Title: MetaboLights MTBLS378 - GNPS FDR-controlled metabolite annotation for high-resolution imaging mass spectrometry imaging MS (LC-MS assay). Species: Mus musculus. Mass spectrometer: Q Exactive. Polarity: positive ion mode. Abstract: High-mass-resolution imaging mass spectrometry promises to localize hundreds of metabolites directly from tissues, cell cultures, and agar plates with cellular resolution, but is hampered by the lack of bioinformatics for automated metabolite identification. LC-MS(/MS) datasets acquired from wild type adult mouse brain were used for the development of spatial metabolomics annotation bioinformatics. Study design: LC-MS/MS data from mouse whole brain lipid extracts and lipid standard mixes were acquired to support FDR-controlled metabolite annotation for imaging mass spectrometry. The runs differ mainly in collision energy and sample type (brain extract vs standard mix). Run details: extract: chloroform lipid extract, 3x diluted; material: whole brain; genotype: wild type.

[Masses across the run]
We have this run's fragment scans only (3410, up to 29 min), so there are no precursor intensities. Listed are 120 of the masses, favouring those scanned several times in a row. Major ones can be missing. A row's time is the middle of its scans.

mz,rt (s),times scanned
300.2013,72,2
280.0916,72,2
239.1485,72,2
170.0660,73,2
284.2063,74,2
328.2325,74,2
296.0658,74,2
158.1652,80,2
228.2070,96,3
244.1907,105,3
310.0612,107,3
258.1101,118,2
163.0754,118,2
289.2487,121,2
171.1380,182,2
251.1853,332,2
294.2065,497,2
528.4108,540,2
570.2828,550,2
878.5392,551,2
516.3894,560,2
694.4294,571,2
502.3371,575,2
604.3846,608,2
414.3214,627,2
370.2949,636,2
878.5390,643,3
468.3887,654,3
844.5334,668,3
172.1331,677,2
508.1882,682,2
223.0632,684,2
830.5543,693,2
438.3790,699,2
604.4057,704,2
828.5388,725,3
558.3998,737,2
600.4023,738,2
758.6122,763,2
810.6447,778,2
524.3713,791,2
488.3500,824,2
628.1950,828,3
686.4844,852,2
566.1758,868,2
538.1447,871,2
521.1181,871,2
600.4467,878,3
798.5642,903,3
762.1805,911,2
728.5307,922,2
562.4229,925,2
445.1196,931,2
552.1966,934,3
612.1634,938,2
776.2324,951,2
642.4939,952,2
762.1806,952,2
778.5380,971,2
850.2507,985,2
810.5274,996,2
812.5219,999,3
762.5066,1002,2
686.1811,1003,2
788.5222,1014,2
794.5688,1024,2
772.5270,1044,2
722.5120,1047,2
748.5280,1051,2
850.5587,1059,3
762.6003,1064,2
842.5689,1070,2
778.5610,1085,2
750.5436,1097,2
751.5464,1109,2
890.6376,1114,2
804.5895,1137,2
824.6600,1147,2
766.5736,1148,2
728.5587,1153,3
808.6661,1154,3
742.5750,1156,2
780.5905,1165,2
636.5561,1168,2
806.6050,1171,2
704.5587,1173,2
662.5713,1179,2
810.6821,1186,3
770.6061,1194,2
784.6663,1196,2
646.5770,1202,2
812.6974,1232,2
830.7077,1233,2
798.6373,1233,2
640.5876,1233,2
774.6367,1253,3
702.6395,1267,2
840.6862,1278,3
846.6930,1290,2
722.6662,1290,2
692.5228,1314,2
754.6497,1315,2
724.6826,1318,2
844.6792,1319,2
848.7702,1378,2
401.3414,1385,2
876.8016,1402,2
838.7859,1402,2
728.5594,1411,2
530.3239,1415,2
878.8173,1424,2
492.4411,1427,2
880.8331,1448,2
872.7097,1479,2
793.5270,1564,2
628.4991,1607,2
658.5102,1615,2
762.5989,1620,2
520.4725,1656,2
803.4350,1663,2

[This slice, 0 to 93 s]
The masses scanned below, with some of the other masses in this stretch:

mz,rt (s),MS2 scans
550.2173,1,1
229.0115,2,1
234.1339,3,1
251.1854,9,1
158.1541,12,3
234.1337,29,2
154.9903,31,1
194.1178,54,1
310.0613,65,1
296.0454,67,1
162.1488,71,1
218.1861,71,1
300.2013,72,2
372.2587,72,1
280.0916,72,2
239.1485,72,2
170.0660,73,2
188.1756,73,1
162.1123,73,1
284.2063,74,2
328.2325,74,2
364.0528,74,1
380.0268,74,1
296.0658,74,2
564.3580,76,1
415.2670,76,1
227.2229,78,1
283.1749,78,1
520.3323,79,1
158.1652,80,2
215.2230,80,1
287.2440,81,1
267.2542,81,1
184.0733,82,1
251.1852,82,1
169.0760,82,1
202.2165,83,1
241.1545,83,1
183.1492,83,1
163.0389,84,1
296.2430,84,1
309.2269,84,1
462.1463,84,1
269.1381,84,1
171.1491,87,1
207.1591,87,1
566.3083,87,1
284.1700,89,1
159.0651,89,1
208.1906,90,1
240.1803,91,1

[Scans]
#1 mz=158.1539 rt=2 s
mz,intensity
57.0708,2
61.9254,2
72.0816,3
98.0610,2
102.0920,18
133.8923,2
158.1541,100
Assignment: Likely formula C9H19NO ([M+H]+, ion C9H20NO+). Confidence 0.92.
Chance of each structure for C9H19NO [M+H]+: N,N-dibutylformamide, CCCCN(C=O)CCCC, p=0.14; 3-methyl-N-(2-methylpropyl)butanamide, CC(C)CNC(=O)CC(C)C, p=0.04; not listed, p=0.82
Assigned peaks: 158.1541: C9H20NO+ (precursor); 102.0920: C5H12NO+ (C4H8 lost); 72.0816: C4H10N+ (C5H10O lost); 57.0708: C4H9+

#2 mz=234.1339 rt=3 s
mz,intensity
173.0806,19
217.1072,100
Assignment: The ion is C10H20NO5+. Confidence 1.00.
Assigned peaks: 217.1072: C10H17O5+ (NH3 lost); 173.0806: C8H13O4+ (C2H7NO lost)

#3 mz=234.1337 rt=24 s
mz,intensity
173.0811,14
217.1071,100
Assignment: Lactone G (AA-DEG), O=C1CCCCC(=O)OCCOCCO1 or a close isomer (C10H16O5, [M+NH4]+). Confidence 0.94.
Chance of each structure for C10H16O5 [M+NH4]+: Lactone G (AA-DEG), O=C1CCCCC(=O)OCCOCCO1, p=0.46; not listed, p=0.54
Assigned peaks: 217.1071: C10H17O5+ (NH3 lost); 173.0811: C8H13O4+ (C2H7NO lost)

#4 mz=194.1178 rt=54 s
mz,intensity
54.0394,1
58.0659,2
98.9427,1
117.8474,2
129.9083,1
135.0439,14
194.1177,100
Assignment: Likely formula C11H15NO2 ([M+H]+, ion C11H16NO2+). Confidence 0.92.
Chance of each structure for C11H15NO2 [M+H]+: 1,3-Benzodioxolylbutanamine, CCC(N)Cc1ccc2c(c1)OCO2, p=0.10; CNC(C)Cc1cccc(C(=O)O)c1 (in silico), p=0.03; not listed, p=0.87
Assigned peaks: 194.1177: C11H16NO2+ (precursor); 135.0439: C8H7O2+ (C3H9N lost); 58.0659: C3H8N+

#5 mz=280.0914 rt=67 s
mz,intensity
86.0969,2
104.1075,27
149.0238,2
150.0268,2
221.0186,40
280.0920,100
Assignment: [M+Na]+ of C8H20NO6P: Glycero-3-phosphocholine, C[N+](C)(C)CCOP(=O)([O-])OCC(O)CO. Confidence 0.98.
Chance of each structure for C8H20NO6P [M+Na]+: Glycero-3-phosphocholine, C[N+](C)(C)CCOP(=O)([O-])OCC(O)CO, p=0.98; not listed, p=0.02
Assigned peaks: 280.0920: C8H20NNaO6P+ (precursor); 221.0186: C5H11NaO6P+ (piece *CCOP(=O)([O-])OCC(O)CO); 104.1075: C5H14NO+ choline; 86.0969: C5H12N+

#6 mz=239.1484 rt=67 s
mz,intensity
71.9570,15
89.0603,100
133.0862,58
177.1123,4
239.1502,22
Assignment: The ion is C10H23O6+. Confidence 1.00. Class: Organooxygen compounds. Possibly formed in the source.
Assigned peaks: 239.1502: C10H23O6+ (precursor); 177.1123: C8H17O4+ (C2H6O2 lost); 133.0862: C6H13O3+; 89.0603: C4H9O2+

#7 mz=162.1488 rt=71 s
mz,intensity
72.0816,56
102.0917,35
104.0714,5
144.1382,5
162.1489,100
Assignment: Likely formula C8H19NO2 ([M+H]+, ion C8H20NO2+). Confidence 0.97.
Chance of each structure for C8H19NO2 [M+H]+: 4-[ethyl(2-hydroxyethyl)amino]butan-1-ol, CCN(CCO)CCCCO (in silico), p=0.12; not listed, p=0.88
Assigned peaks: 162.1489: C8H20NO2+ (precursor); 144.1382: C8H18NO+ (H2O lost); 104.0714: C4H10NO2+ (C4H10 lost); 102.0917: C5H12NO+ (C3H8O lost); 72.0816: C4H10N+ (C4H10O2 lost)

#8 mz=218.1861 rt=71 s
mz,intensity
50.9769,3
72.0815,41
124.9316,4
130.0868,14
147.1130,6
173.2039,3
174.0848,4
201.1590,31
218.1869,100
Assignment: Likely formula C10H23N3O2 ([M+H]+, ion C10H24N3O2+). Confidence 0.99.
Chance of each structure for C10H23N3O2 [M+H]+: 3-hydroxypropionyl spermidine, NCCCNCCCCNC(=O)CCO, p=0.07; N-[4-(3-aminopropylamino)butyl]-2-hydroxypropanamide, CC(O)C(=O)NCCCCNCCCN (in silico), p=0.03; not listed, p=0.90
Assigned peaks: 218.1869: C10H24N3O2+ (precursor); 201.1590: C10H21N2O2+ (NH3 lost); 147.1130: C6H15N2O2+ (C4H9N lost); 130.0868: C6H12NO2+ (C4H12N2 lost); 72.0815: C4H10N+

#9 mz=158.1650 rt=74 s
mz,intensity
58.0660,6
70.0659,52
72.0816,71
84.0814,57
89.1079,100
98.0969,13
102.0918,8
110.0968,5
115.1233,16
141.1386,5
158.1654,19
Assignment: Likely formula C8H19N3 ([M+H]+, ion C8H20N3+). Confidence 0.96. Class: Organonitrogen compounds.
Chance of each structure for C8H19N3 [M+H]+: NCC=CCNCCCCN (in silico), p=0.15; CNCCCNCC=CCN (in silico), p=0.03; not listed, p=0.82
Assigned peaks: 158.1654: C8H20N3+ (precursor); 141.1386: C8H17N2+ (NH3 lost); 115.1233: C6H15N2+ (C2H5N lost); 98.0969: C6H12N+ (C2H8N2 lost); 89.1079: C4H13N2+ (C4H7N lost); 84.0814: C5H10N+ (C3H10N2 lost); 72.0816: C4H10N+ (C4H10N2 lost); 70.0659: C4H8N+ (C4H12N2 lost); 58.0660: C3H8N+

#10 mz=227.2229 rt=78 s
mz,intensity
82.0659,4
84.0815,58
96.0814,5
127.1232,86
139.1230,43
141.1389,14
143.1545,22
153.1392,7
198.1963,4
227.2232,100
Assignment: Likely formula C12H26N4 ([M+H]+, ion C12H27N4+). Confidence 0.98.
Chance of each structure for C12H26N4 [M+H]+: 1,5,9,13-tetrazacyclohexadec-13-ene, C1=NCCCNCCCNCCCNCC1, p=0.28; 2-[4-(1,3-diazinan-2-yl)butyl]-1,3-diazinane, C1CNC(CCCCC2NCCCN2)NC1, p=0.06; 1,4,8,11-tetrazabicyclo[6.6.2]hexadecane, C1CNCCN2CCCNCCN(C1)CC2, p=0.05; 1-[4-(1,3-diazinan-2-yl)butyl]-1,3-diazinane, C1CNC(CCCCN2CCCNC2)NC1, p=0.03; not listed, p=0.58
Assigned peaks: 227.2232: C12H27N4+ (precursor); 198.1963: C11H24N3+ (CH3N lost); 153.1392: C9H17N2+ (C3H10N2 lost); 143.1545: C8H19N2+ (C4H8N2 lost); 141.1389: C8H17N2+ (C4H10N2 lost); 139.1230: C8H15N2+ (C4H12N2 lost); 127.1232: C7H15N2+; 96.0814: C6H10N+; 84.0815: C5H10N+; 82.0659: C5H8N+

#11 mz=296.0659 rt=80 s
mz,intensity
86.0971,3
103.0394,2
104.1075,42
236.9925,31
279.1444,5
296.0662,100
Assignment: This mass peaks at the same time as that of scan 5, and together they fit one molecule, C8H20NO6P, as [M+Na]+ there and [M+K]+ here. [M+K]+ of C8H20NO6P: Glycero-3-phosphocholine, C[N+](C)(C)CCOP(=O)([O-])OCC(O)CO. Confidence 0.94. Class: Glycerophospholipids.
Chance of each structure for C8H20NO6P [M+K]+: Glycero-3-phosphocholine, C[N+](C)(C)CCOP(=O)([O-])OCC(O)CO, p=0.94; not listed, p=0.06
Assigned peaks: 296.0662: C8H20KNO6P+ (precursor); 236.9925: C5H11KO6P+ (piece *CCOP(=O)([O-])OCC(O)CO); 104.1075: C5H14NO+ choline; 103.0394: C4H7O3+; 86.0971: C5H12N+

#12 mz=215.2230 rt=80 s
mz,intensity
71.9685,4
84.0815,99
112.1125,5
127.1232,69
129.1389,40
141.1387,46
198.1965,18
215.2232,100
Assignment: Likely formula C11H26N4 ([M+H]+, ion C11H27N4+). Confidence 0.95.
Chance of each structure for C11H26N4 [M+H]+: C=NCCCNCCCCNCCCN, p=0.23; 1,4,8,12-tetrazacyclopentadecane, C1CNCCCNCCNCCCNC1, p=0.06; 1,4,7,11-tetrazacyclopentadecane, C1CCNCCNCCNCCCNC1, p=0.04; not listed, p=0.67
Assigned peaks: 215.2232: C11H27N4+ (precursor); 198.1965: C11H24N3+ (NH3 lost); 141.1387: C8H17N2+ (C3H10N2 lost); 129.1389: C7H17N2+ (C4H10N2 lost); 127.1232: C7H15N2+ (C4H12N2 lost); 112.1125: C7H14N+; 84.0815: C5H10N+

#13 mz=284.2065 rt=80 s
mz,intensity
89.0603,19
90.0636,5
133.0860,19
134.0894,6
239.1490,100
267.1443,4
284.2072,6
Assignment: [M+NH4]+ of C12H26O6; best candidate, uncertain: 3,6,9,12,15-Pentaoxaheptadecan-1-ol, CCOCCOCCOCCOCCOCCO. Confidence 0.52.
Chance of each structure for C12H26O6 [M+NH4]+: 3,6,9,12,15-Pentaoxaheptadecan-1-ol, CCOCCOCCOCCOCCOCCO, p=0.52; not listed, p=0.48
Assigned peaks: 284.2072: C12H30NO6+ (precursor); 239.1490: C10H23O6+ (C2H7N lost); 133.0860: C6H13O3+; 89.0603: C4H9O2+

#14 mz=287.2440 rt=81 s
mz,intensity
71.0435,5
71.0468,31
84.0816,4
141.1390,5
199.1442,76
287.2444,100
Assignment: Likely formula C14H30N4O2 ([M+H]+, ion C14H31N4O2+). A better scan would help confirm this. Confidence 0.78.
Assigned peaks: 287.2444: C14H31N4O2+ (precursor); 199.1442: C10H19N2O2+ (C4H12N2 lost); 141.1390: C8H17N2+; 84.0816: C5H10N+

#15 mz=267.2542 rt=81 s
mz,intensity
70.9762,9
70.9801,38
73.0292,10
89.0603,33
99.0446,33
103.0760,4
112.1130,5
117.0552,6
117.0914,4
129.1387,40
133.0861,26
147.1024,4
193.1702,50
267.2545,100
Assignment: Fragments with one fitting formula: 129.1387 C7H17N2+, 112.1130 C7H14N+. No formula scored well. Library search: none.

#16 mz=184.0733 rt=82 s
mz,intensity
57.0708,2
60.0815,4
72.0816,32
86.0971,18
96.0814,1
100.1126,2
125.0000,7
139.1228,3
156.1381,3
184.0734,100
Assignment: The ion is C5H15NO4P+. Confidence 1.00.
Chance of each structure for C5H14NO4P [M]+: Phosphocholine, C[N+](C)(C)CCOP(=O)([O-])O, p=0.27; not listed, p=0.73
Assigned peaks: 184.0734: C5H15NO4P+ (precursor); 125.0000: C2H6O4P+ (C3H9N lost); 86.0971: C5H12N+ (H3PO4 lost); 72.0816: C4H10N+; 60.0815: C3H10N+; 57.0708: C4H9+

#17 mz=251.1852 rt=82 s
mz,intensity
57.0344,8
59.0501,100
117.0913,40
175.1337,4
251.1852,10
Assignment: [M+H]+ of C12H26O5; best candidate, uncertain: Tetrapropylene glycol, CC(O)COC(C)COC(C)COC(C)CO. Confidence 0.54.
Chance of each structure for C12H26O5 [M+H]+: Tetrapropylene glycol, CC(O)COC(C)COC(C)COC(C)CO, p=0.54; CC(O)COCC(C)OC(C)COCC(C)O, p=0.07; 1-[2-[2-(2-hydroxypropoxy)propoxy]propoxy]propan-2-ol, CC(O)COCC(C)OCC(C)OCC(C)O, p=0.06; 3-[3-[3-(3-hydroxypropoxy)propoxy]propoxy]propan-1-ol, OCCCOCCCOCCCOCCCO, p=0.04; not listed, p=0.29
Assigned peaks: 251.1852: C12H27O5+ (precursor); 175.1337: C9H19O3+ (C3H8O2 lost); 117.0913: C6H13O2+; 59.0501: C3H7O+; 57.0344: C3H5O+

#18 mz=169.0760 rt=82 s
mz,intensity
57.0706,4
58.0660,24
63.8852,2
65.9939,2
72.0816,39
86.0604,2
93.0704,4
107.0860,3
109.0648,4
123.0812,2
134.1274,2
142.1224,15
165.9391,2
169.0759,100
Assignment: Fragments with one fitting formula: 93.0704 C7H9+, 72.0816 C4H10N+, 58.0660 C3H8N+, 57.0706 C4H9+. No formula scored well. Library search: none.

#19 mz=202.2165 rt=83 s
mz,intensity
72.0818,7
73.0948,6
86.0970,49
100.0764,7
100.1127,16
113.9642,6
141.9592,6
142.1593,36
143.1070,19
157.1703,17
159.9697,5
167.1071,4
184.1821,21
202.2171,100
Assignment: Likely formula C12H27NO ([M+H]+, ion C12H28NO+). Confidence 0.89.
Assigned peaks: 202.2171: C12H28NO+ (precursor); 142.1593: C9H20N+ (C3H8O lost); 100.1127: C6H14N+; 86.0970: C5H12N+; 72.0818: C4H10N+

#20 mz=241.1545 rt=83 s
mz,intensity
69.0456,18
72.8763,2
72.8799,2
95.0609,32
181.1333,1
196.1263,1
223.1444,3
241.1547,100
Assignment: Formula only (level 4): C12H20N2O3, [M+H]+.
Assigned peaks: 241.1547: C12H21N2O3+ (precursor); 223.1444: C12H19N2O2+ (H2O lost); 181.1333: C10H17N2O+ (C2H4O2 lost); 95.0609: C5H7N2+; 69.0456: C3H5N2+

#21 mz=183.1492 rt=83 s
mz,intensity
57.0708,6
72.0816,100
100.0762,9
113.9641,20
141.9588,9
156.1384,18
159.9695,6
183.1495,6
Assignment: The ion is C10H19N2O+. Confidence 1.00.
Assigned peaks: 183.1495: C10H19N2O+ (precursor); 156.1384: C9H18NO+ (HCN lost); 100.0762: C5H10NO+ (C5H9N lost); 72.0816: C4H10N+; 57.0708: C4H9+

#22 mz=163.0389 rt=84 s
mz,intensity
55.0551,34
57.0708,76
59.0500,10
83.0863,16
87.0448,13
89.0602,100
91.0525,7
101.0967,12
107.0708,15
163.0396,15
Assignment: Fragments with one fitting formula: 89.0602 C4H9O2+, 87.0448 C4H7O2+, 59.0500 C3H7O+, 55.0551 C4H7+. Often a marker: 89.0602 (polyethylene glycol unit); isomers are possible. No formula scored well. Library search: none.

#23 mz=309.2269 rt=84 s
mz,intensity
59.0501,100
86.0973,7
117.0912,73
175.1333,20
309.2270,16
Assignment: Appears at about the same time as scan 14, and the two masses fit one molecule, C14H30N4O2, as [M+H]+ there and [M+Na]+ here. Going by this scan only: Likely formula C15H32O6 ([M+H]+, ion C15H33O6+). Confidence 0.96.
Chance of each structure for C15H32O6 [M+H]+: PPG (5), CC(O)COC(C)COC(C)COC(C)COC(C)CO, p=0.28; CC(O)COCC(C)OC(C)COCC(C)OC(C)CO, p=0.08; CC(O)COC(C)COCC(C)OCC(C)OCC(C)O, p=0.04; OCCCOCCCOCCCOCCCOCCCO, p=0.03; not listed, p=0.57
Assigned peaks: 309.2270: C15H33O6+ (precursor); 175.1333: C9H19O3+; 117.0912: C6H13O2+; 59.0501: C3H7O+

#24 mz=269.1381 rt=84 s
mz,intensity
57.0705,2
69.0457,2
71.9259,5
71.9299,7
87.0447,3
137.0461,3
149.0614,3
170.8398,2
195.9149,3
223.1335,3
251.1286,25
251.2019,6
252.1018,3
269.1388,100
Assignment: Mass differences fit H2O to 251.1286, CH2O2 to 223.1335. Ranked ion formulas (unconfirmed): C14H21O5+ 0.93. Top candidate: [M+H]+ of C14H20O5. If C14H21O5+: assigned product ions: 251.1286 C14H19O4+, 223.1335 C13H19O3+, 149.0614 C9H9O2+, 137.0461 C4H9O5+, 87.0447 C4H7O2+, 57.0705 C4H9+. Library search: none.

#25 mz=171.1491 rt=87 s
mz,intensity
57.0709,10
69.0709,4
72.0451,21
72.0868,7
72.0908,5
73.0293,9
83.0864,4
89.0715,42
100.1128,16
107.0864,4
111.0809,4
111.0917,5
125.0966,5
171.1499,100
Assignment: Likely formula C9H18N2O ([M+H]+, ion C9H19N2O+). Confidence 0.97.
Assigned peaks: 171.1499: C9H19N2O+ (precursor); 125.0966: C8H13O+ (CH6N2 lost); 111.0917: C6H11N2+ (C3H8O lost); 111.0809: C7H11O+ (C2H8N2 lost); 107.0864: C8H11+; 100.1128: C6H14N+ (C3H5NO lost); 89.0715: C3H9N2O+ (C6H10 lost); 83.0864: C6H11+ (C3H8N2O lost); 72.0451: C3H6NO+ (C6H13N lost); 69.0709: C5H9+; 57.0709: C4H9+

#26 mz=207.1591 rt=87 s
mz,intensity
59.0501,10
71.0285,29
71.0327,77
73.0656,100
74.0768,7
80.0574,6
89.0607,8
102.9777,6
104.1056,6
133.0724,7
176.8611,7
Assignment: Tentative composition C10H23O4+. Confidence 0.50.
Chance of each structure for C10H22O4 [M+H]+: COCC(C)OCC(C)OCC(C)O, p=0.06; CCC(O)COCC(C)OCC(C)O (in silico), p=0.05; not listed, p=0.89
Assigned peaks: 89.0607: C4H9O2+; 73.0656: C4H9O+; 59.0501: C3H7O+

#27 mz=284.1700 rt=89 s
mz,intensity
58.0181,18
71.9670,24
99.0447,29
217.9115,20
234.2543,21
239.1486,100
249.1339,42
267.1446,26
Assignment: Mass differences fit NH3 to 267.1446, H2O + NH3 to 249.1339, CH3NO to 239.1486. Ranked ion formulas (unconfirmed): C11H26NO7+ 0.43. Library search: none.

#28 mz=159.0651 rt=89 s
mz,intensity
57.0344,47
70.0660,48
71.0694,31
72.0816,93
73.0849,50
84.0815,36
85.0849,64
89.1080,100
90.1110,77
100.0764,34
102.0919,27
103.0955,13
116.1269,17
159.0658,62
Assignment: Fragments with one fitting formula: 57.0344 C3H5O+. No formula scored well. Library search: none.

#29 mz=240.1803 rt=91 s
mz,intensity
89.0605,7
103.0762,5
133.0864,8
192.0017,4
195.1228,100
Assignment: Likely formula C10H22O5 ([M+NH4]+, ion C10H26NO5+). Confidence 0.78.
Chance of each structure for C10H22O5 [M+NH4]+: 3,6,9,12-Tetraoxatetradecan-1-ol, CCOCCOCCOCCOCCO, p=0.13; Tetraglyme, COCCOCCOCCOCCOC, p=0.05; not listed, p=0.82
Assigned peaks: 195.1228: C8H19O5+ (C2H7N lost); 103.0762: C5H11O2+; 89.0605: C4H9O2+

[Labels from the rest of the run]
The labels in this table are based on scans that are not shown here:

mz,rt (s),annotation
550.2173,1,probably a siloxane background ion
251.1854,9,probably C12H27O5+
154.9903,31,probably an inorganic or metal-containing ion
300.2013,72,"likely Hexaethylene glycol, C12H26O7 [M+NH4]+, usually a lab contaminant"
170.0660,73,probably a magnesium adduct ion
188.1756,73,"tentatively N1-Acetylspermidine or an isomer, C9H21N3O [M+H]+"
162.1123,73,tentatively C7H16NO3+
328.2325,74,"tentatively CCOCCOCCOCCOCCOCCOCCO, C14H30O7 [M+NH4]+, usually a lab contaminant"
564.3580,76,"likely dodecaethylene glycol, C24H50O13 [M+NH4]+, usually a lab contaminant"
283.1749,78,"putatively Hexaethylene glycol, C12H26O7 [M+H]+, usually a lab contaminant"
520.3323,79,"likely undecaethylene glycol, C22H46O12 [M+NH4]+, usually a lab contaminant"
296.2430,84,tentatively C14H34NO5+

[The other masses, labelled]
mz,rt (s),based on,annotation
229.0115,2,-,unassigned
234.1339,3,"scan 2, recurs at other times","C10H20NO5+ (perhaps background, or a peak's tail)"
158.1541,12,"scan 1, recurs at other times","probably C9H19NO [M+H]+ (perhaps background, or a peak's tail)"
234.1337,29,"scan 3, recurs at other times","Lactone G (AA-DEG) or an isomer, C10H16O5 [M+NH4]+, usually a lab contaminant (perhaps background, or a peak's tail)"
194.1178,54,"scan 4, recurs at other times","probably C11H15NO2 [M+H]+ (perhaps background, or a peak's tail)"
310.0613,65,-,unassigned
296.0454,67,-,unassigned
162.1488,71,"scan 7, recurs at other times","probably C8H19NO2 [M+H]+ (perhaps background, or a peak's tail)"
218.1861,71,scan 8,probably C10H23N3O2 [M+H]+
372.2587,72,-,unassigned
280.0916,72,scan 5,"Glycero-3-phosphocholine, C8H20NO6P [M+Na]+"
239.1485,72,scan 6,C10H23O6+
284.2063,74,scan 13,"tentatively 3,6,9,12,15-Pentaoxaheptadecan-1-ol, C12H26O6 [M+NH4]+, usually a lab contaminant"
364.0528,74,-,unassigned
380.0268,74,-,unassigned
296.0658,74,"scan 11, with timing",probably [M+K]+ of the molecule that gives 280.0916 (Glycero-3-phosphocholine)
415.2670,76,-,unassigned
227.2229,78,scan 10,probably C12H26N4 [M+H]+
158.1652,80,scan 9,probably C8H19N3 [M+H]+
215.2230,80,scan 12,probably C11H26N4 [M+H]+
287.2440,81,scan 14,probably C14H30N4O2 [M+H]+
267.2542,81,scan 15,unassigned
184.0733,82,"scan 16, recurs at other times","C5H15NO4P+ (perhaps background, or a peak's tail)"
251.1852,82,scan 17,"tentatively Tetrapropylene glycol, C12H26O5 [M+H]+, usually a lab contaminant"
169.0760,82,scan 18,unassigned
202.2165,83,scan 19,probably C12H27NO [M+H]+
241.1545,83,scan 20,probably C12H20N2O3 [M+H]+
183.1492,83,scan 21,C10H19N2O+
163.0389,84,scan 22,unassigned
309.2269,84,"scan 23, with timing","probably C15H32O6 [M+H]+, though it may just be [M+Na]+ of the molecule that gives 287.2440 (C14H30N4O2)"
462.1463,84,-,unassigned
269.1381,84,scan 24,unassigned
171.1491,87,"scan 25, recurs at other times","probably C9H18N2O [M+H]+ (perhaps background, or a peak's tail)"
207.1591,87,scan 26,tentatively C10H23O4+
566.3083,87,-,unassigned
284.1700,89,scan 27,unassigned
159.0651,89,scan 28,unassigned
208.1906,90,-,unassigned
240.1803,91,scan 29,probably C10H22O5 [M+NH4]+

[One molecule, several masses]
- At 72 s, 2 masses probably come from one molecule, Glycero-3-phosphocholine (C8H20NO6P): 280.0916 [M+Na]+ and 296.0658 [M+K]+.